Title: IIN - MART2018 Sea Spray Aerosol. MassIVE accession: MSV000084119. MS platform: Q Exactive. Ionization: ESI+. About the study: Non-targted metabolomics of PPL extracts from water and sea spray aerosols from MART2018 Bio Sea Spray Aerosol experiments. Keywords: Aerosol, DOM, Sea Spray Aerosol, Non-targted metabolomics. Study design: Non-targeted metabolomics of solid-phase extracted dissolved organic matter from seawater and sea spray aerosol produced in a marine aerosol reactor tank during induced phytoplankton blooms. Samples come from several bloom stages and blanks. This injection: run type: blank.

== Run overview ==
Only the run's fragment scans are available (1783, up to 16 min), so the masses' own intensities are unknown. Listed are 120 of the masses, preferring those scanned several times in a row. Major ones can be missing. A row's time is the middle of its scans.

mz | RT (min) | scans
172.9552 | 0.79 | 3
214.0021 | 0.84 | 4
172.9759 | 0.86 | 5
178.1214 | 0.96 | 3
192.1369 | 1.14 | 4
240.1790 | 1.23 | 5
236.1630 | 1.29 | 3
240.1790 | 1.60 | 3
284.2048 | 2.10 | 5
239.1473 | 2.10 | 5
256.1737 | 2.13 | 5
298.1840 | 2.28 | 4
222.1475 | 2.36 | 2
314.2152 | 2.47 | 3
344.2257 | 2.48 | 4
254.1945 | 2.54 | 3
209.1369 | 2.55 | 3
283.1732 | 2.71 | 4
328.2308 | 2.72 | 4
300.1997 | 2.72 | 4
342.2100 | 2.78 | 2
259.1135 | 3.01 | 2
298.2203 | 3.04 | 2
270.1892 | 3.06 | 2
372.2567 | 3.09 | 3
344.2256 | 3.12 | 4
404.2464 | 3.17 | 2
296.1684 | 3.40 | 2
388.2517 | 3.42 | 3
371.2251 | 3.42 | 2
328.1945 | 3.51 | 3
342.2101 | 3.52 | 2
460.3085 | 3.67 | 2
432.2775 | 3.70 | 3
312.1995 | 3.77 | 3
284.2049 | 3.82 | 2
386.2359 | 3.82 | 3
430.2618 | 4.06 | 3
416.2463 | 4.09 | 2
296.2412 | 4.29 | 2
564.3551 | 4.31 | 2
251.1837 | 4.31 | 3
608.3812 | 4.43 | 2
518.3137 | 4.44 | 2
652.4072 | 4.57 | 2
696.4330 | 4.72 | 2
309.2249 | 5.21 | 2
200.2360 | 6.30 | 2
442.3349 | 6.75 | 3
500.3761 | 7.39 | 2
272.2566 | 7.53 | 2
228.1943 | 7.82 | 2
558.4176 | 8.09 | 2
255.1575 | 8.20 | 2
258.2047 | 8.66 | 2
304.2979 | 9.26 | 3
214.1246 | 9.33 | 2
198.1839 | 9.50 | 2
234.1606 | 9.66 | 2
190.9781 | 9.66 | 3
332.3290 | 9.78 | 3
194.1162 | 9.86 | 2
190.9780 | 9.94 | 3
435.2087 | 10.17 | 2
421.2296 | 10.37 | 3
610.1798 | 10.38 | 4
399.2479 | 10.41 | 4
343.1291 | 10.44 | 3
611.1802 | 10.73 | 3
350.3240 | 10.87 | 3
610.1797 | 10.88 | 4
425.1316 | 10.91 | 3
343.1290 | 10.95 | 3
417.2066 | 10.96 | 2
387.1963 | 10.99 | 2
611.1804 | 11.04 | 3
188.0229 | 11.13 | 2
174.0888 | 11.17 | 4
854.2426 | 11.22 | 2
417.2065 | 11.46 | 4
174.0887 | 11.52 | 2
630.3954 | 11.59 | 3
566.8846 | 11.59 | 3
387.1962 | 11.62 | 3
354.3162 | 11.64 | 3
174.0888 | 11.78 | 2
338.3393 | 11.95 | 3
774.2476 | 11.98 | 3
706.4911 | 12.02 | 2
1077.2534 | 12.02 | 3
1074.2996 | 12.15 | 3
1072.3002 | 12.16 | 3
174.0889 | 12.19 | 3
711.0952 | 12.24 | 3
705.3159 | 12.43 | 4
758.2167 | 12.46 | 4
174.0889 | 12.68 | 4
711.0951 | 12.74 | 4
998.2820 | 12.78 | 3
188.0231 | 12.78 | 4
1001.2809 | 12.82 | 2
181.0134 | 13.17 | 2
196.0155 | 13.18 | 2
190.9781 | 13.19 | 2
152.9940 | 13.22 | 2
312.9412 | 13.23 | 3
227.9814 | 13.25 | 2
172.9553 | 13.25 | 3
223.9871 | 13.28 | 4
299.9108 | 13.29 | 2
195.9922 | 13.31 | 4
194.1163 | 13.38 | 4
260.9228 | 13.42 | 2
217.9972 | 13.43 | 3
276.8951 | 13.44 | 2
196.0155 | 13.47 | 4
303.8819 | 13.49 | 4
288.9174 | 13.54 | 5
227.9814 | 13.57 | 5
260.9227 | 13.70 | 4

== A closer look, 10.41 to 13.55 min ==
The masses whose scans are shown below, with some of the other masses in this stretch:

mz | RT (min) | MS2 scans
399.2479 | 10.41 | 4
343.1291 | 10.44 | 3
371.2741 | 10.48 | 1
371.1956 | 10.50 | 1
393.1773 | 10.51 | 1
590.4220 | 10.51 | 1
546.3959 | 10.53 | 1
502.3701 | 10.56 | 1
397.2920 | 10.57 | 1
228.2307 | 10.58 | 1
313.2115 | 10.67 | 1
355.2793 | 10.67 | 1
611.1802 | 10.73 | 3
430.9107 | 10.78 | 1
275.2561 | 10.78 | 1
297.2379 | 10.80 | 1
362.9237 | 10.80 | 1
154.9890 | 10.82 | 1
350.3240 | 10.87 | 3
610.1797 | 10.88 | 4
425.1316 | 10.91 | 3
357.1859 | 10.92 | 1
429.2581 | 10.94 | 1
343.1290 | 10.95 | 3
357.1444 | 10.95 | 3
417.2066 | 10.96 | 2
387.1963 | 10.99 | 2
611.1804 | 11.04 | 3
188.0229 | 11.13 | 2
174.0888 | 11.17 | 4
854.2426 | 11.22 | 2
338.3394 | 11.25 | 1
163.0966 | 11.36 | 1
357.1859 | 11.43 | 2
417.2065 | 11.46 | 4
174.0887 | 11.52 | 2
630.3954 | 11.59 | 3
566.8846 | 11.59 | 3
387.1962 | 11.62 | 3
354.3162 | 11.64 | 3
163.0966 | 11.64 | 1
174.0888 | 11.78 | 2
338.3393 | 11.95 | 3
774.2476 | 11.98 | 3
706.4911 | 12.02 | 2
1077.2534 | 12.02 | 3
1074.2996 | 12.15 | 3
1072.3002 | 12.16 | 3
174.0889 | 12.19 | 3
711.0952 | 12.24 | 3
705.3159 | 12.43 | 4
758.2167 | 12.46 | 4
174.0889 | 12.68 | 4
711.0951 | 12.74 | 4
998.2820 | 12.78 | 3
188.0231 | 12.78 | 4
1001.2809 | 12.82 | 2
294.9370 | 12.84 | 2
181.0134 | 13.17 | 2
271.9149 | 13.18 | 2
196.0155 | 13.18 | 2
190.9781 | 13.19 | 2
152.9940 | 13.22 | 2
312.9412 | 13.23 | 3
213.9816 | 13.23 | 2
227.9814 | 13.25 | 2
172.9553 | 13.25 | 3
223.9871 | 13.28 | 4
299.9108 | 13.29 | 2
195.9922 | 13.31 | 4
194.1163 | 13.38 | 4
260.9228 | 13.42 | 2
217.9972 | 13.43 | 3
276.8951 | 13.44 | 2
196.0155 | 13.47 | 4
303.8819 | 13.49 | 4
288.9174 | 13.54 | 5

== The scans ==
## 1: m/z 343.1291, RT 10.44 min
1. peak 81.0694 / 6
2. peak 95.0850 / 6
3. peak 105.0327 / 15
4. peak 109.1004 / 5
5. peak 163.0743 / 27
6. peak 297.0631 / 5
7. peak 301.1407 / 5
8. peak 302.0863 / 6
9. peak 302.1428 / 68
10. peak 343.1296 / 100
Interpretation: Unassigned.

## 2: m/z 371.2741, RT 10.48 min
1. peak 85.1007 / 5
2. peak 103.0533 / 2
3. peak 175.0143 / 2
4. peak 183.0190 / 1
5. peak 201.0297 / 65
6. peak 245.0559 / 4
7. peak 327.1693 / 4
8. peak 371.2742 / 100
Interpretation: Ranked ion formulas (unconfirmed): C19H40NaO5+ 0.21.

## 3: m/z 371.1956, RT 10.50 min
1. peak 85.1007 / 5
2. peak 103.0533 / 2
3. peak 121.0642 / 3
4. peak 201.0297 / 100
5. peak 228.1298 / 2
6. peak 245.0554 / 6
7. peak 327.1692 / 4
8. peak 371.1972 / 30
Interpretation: Ranked ion formulas (unconfirmed): C19H32O5P+ 0.41; C24H28NaO2+ 0.10.

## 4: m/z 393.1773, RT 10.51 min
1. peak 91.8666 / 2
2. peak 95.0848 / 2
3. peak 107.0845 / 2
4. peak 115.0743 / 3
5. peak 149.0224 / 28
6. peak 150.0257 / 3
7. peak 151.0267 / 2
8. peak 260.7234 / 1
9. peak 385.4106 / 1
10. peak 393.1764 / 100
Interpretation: No annotation.

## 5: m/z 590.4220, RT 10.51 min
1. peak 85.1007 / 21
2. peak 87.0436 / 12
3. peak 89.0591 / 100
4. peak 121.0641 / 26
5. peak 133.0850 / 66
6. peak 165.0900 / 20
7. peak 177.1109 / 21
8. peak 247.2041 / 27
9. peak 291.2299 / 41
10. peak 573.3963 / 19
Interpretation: Neutral losses: NH3 to 573.3963. [M+NH4]+ of C31H56O9; a weak lead is CCCCCCCCCc1ccc(OCCOCCOCCOCCOCCOCCOCCOCCO)cc1 or something close to it. Confidence 0.52. Likely class: Phenol ethers.
Ranked candidates for C31H56O9 [M+NH4]+: CCCCCCCCCc1ccc(OCCOCCOCCOCCOCCOCCOCCOCCO)cc1 (30%) | CCCCCCC(C)(C)c1ccc(OCCOCCOCCOCCOCCOCCOCCOCCO)cc1 (20%) | not listed (50%)

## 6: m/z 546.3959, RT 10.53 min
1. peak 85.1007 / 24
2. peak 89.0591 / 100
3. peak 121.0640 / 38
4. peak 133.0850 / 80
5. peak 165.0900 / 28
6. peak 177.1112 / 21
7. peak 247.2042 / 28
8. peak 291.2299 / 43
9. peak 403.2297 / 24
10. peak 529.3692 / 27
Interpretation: Neutral losses: NH3 to 529.3692. [M+NH4]+ of C29H52O8; a weak lead is CCCCCCCCCc1ccc(OCCOCCOCCOCCOCCOCCOCCO)cc1 or something close to it. Confidence 0.52.
Ranked candidates for C29H52O8 [M+NH4]+: CCCCCCCCCc1ccc(OCCOCCOCCOCCOCCOCCOCCO)cc1 (22%) | CCCCCCC(C)(C)c1ccc(OCCOCCOCCOCCOCCOCCOCCO)cc1 (18%) | not listed (60%)

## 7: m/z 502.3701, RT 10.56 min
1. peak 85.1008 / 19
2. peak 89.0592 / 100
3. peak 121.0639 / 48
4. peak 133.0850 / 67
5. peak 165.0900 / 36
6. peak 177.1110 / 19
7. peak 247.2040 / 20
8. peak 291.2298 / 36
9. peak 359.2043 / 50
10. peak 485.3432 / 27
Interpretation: Neutral losses: NH3 to 485.3432. Ion C27H52NO7+, likely [M+NH4]+ of C27H48O7; structure open. Confidence 1.00.
Ranked candidates for C27H48O7 [M+NH4]+: CCCCCCC(C)(C)c1ccc(OCCOCCOCCOCCOCCOCCO)cc1 (21%) | CCCCCCCCCc1ccc(OCCOCCOCCOCCOCCOCCO)cc1 (14%) | not listed (65%)

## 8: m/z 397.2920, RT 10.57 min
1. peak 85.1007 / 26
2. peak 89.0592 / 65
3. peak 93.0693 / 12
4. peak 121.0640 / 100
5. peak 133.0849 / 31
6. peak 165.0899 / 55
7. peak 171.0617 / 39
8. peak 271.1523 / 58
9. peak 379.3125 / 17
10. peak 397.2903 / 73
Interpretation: Ion C23H41O5+, likely [M+H]+ of C23H40O5; structure open. Confidence 0.97.
Ranked candidates for C23H40O5 [M+H]+: CCCCCCC(C)(C)c1ccc(OCCOCCOCCOCCO)cc1 (25%) | nonoxynol 4, CCCCCCCCCc1ccc(OCCOCCOCCOCCO)cc1 (19%) | not listed (56%)

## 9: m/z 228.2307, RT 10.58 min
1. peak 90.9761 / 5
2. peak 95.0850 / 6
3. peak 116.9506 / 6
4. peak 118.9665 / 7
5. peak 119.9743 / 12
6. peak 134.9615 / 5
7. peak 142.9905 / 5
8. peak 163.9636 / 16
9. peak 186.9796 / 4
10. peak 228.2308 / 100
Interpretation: Ion formula probably C14H30NO+.

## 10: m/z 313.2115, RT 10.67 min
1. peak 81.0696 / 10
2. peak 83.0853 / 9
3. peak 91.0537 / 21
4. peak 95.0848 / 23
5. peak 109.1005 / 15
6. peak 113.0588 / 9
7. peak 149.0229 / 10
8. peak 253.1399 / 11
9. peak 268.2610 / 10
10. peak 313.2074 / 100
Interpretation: Unassigned.

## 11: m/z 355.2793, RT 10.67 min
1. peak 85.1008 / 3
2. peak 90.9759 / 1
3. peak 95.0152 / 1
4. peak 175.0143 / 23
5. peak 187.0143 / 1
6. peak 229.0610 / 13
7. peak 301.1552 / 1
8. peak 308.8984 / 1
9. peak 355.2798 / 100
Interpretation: Ion formula C19H40NaO4+; adduct and structure open. This ion alone may not settle the call.

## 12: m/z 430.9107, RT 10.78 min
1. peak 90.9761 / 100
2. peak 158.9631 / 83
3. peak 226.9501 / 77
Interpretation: Reads as salt cluster ion. Confidence 0.84.

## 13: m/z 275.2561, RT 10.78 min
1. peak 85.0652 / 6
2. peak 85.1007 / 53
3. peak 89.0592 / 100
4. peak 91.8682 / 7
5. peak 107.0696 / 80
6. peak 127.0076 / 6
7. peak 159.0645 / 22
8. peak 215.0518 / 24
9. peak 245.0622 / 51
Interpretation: Likely 2-(2-dodecoxyethoxy)ethanol, CCCCCCCCCCCCOCCOCCO or a close isomer (C16H34O3, [M+H]+). Confidence 0.73.

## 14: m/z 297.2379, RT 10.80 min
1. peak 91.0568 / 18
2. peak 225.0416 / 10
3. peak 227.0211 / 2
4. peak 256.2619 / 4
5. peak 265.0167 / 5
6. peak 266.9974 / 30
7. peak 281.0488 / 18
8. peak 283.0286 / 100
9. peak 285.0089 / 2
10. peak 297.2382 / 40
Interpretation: Elutes with scan 13, and together they fit one molecule, C16H34O3, as [M+H]+ there and [M+Na]+ here. That would make the ion C16H34NaO3+.

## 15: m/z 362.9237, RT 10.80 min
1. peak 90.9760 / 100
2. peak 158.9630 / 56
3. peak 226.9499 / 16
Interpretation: Reads as salt cluster ion. Confidence 0.94.

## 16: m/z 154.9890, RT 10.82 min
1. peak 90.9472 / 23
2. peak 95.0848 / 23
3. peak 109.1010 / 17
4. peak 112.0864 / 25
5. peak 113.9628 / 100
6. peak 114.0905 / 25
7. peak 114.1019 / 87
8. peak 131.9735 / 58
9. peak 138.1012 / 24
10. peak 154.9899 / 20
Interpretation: Reads as iron adduct ion (FeC4H7N2O+). A better scan would help confirm this. Confidence 0.90.

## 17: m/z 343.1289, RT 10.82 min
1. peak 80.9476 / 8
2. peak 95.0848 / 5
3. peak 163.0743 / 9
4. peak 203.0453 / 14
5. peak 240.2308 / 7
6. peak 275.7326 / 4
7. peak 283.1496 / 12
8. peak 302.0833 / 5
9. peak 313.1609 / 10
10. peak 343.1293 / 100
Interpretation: No annotation.

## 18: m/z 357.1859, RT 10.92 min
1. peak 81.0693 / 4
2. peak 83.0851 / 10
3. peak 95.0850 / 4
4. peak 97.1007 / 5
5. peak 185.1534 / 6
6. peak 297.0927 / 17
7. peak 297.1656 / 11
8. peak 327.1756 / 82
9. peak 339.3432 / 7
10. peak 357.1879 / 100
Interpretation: Neutral losses: CH2O to 327.1756, C2H4O2 to 297.1656. Ion formula probably C16H30NaO7+. Confidence 0.62.

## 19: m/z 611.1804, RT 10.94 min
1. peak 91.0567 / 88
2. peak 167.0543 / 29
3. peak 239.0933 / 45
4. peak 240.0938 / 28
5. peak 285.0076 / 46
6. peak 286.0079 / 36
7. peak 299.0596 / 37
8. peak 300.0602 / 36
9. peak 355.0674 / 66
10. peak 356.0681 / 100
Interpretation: No confident match or formula.

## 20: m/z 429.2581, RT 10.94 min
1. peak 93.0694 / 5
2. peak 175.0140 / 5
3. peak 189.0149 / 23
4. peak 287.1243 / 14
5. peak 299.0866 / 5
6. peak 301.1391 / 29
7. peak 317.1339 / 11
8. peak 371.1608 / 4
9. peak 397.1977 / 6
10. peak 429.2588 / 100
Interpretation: Ion C24H38NaO5+, likely [M+Na]+ of C24H38O5; structure open. Confidence 0.89.

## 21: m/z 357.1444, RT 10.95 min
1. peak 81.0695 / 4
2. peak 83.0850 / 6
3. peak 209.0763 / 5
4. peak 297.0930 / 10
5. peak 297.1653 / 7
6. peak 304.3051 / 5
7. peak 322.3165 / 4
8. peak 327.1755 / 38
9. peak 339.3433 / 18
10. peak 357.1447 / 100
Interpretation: Not annotated.

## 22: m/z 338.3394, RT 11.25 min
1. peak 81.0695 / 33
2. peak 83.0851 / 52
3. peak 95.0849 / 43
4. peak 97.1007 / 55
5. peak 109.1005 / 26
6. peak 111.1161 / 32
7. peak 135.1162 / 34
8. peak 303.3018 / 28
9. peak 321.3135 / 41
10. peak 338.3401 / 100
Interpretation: Ion formula C22H44NO+; adduct and structure open. Confidence 1.00.

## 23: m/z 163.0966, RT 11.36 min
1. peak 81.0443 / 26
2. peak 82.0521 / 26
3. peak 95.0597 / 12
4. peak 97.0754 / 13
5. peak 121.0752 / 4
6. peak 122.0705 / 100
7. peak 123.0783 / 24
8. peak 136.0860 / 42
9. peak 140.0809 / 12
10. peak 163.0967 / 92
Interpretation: Ion formula C8H11N4+; adduct and structure open. Confidence 1.00.

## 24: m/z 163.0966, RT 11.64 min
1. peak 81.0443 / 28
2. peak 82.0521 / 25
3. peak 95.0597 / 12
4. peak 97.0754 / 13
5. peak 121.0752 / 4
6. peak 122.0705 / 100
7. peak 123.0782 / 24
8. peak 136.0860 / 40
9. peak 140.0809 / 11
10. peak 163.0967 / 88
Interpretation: Ion formula C8H11N4+; adduct and structure open. Confidence 1.00.

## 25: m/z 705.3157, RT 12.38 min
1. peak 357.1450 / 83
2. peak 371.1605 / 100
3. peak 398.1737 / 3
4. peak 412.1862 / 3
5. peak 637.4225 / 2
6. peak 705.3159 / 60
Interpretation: Level 4: C37H42F2N6O6 | [M+H]+.

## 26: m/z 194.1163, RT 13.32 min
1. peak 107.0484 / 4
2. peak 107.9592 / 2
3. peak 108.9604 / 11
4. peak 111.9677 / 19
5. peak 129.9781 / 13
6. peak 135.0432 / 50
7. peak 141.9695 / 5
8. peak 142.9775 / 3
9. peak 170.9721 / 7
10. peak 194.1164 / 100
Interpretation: Ion formula C11H16NO2+; adduct and structure open. Confidence 0.96.
Ranked candidates for C11H16NO2 [M]+: (4-carboxyphenyl)methyl-trimethylazanium, C[N+](C)(C)Cc1ccc(C(=O)O)cc1 (30%) | not listed (70%)

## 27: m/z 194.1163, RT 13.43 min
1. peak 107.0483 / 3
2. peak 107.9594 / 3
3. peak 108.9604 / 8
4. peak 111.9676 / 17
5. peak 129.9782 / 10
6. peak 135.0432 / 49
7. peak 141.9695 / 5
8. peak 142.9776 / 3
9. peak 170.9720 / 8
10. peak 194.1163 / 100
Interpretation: Ion formula C11H16NO2+; adduct and structure open. Confidence 0.96.
Ranked candidates for C11H16NO2 [M]+: (4-carboxyphenyl)methyl-trimethylazanium, C[N+](C)(C)Cc1ccc(C(=O)O)cc1 (30%) | not listed (70%)

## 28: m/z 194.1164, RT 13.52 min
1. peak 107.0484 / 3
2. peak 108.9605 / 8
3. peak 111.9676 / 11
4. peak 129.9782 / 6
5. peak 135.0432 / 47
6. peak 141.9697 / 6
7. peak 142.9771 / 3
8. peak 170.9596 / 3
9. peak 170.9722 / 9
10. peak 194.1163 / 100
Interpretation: Ion formula C11H16NO2+; adduct and structure open. Confidence 0.96.
Ranked candidates for C11H16NO2 [M]+: (4-carboxyphenyl)methyl-trimethylazanium, C[N+](C)(C)Cc1ccc(C(=O)O)cc1 (30%) | not listed (70%)

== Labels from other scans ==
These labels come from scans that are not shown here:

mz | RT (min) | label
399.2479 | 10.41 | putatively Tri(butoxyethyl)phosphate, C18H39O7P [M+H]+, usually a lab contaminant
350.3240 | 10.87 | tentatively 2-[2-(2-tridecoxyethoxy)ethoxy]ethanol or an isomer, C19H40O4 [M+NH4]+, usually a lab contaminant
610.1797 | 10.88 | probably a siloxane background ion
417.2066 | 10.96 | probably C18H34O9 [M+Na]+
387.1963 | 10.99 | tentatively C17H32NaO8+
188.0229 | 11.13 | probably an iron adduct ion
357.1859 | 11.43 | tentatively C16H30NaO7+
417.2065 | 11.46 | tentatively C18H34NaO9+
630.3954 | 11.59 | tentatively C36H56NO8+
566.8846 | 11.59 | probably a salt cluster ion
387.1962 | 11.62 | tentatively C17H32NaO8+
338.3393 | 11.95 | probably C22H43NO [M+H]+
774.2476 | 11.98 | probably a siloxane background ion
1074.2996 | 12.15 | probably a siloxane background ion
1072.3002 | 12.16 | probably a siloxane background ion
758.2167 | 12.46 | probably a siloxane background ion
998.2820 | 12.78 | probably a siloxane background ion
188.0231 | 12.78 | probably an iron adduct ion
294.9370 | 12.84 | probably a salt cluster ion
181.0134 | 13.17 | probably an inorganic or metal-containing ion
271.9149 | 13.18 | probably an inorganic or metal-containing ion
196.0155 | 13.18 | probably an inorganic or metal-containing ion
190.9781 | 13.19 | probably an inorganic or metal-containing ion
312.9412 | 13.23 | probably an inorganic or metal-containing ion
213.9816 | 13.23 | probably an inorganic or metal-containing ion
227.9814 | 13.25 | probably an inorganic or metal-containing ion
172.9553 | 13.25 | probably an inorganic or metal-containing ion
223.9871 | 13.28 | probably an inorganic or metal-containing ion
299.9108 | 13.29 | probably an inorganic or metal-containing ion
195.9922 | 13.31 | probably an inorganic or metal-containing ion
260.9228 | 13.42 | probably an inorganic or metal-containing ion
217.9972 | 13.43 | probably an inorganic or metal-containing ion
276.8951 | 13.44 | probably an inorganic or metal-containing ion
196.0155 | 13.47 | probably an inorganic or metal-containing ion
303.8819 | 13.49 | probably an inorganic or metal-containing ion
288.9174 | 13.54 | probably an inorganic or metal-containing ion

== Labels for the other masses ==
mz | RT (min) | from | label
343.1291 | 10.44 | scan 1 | unknown
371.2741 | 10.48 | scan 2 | unknown
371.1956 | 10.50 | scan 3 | unknown
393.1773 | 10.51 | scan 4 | unknown
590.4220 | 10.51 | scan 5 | tentatively CCCCCCCCCc1ccc(OCCOCCOCCOCCOCCOCCOCCOCCO)cc1 or an isomer, C31H56O9 [M+NH4]+, usually a lab contaminant
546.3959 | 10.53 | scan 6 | tentatively CCCCCCCCCc1ccc(OCCOCCOCCOCCOCCOCCOCCO)cc1 or an isomer, C29H52O8 [M+NH4]+, usually a lab contaminant
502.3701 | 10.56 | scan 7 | probably C27H48O7 [M+NH4]+, in a PEG-type series, so probably a contaminant
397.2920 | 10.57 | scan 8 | probably C23H40O5 [M+H]+
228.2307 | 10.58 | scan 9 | tentatively C14H30NO+
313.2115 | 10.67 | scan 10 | unknown
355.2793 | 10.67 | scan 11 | probably C19H40NaO4+
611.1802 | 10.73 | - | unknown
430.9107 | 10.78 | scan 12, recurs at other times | probably a salt cluster ion (perhaps background, or a peak's tail)
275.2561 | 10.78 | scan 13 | likely 2-(2-dodecoxyethoxy)ethanol or an isomer, C16H34O3 [M+H]+, usually a lab contaminant
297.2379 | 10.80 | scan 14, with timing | probably [M+Na]+ of the molecule that gives 275.2561 (likely 2-(2-dodecoxyethoxy)ethanol or an isomer), usually a lab contaminant
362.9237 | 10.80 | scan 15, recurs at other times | probably a salt cluster ion (perhaps background, or a peak's tail)
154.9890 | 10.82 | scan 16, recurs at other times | probably an iron adduct ion (perhaps background, or a peak's tail)
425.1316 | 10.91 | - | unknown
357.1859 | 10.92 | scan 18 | tentatively C16H30NaO7+
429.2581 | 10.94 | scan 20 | probably C24H38O5 [M+Na]+
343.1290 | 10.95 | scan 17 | unknown
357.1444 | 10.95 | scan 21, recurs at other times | unknown (perhaps background, or a peak's tail)
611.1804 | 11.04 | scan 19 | unknown
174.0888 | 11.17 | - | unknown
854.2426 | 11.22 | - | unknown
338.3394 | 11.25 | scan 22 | C22H44NO+
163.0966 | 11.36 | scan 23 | C8H11N4+
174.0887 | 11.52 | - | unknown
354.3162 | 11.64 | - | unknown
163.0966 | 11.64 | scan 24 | C8H11N4+
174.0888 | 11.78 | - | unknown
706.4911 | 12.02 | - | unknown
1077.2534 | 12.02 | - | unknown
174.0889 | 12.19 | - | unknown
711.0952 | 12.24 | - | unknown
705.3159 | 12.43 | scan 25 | probably C37H42F2N6O6 [M+H]+
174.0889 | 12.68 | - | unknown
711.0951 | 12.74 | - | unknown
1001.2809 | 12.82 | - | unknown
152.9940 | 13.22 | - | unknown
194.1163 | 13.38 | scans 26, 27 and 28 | C11H16NO2+

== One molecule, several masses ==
- At 10.78 min, 2 masses probably come from one molecule, likely 2-(2-dodecoxyethoxy)ethanol or an isomer (C16H34O3), usually a lab contaminant: 275.2561 [M+H]+ and 297.2379 [M+Na]+.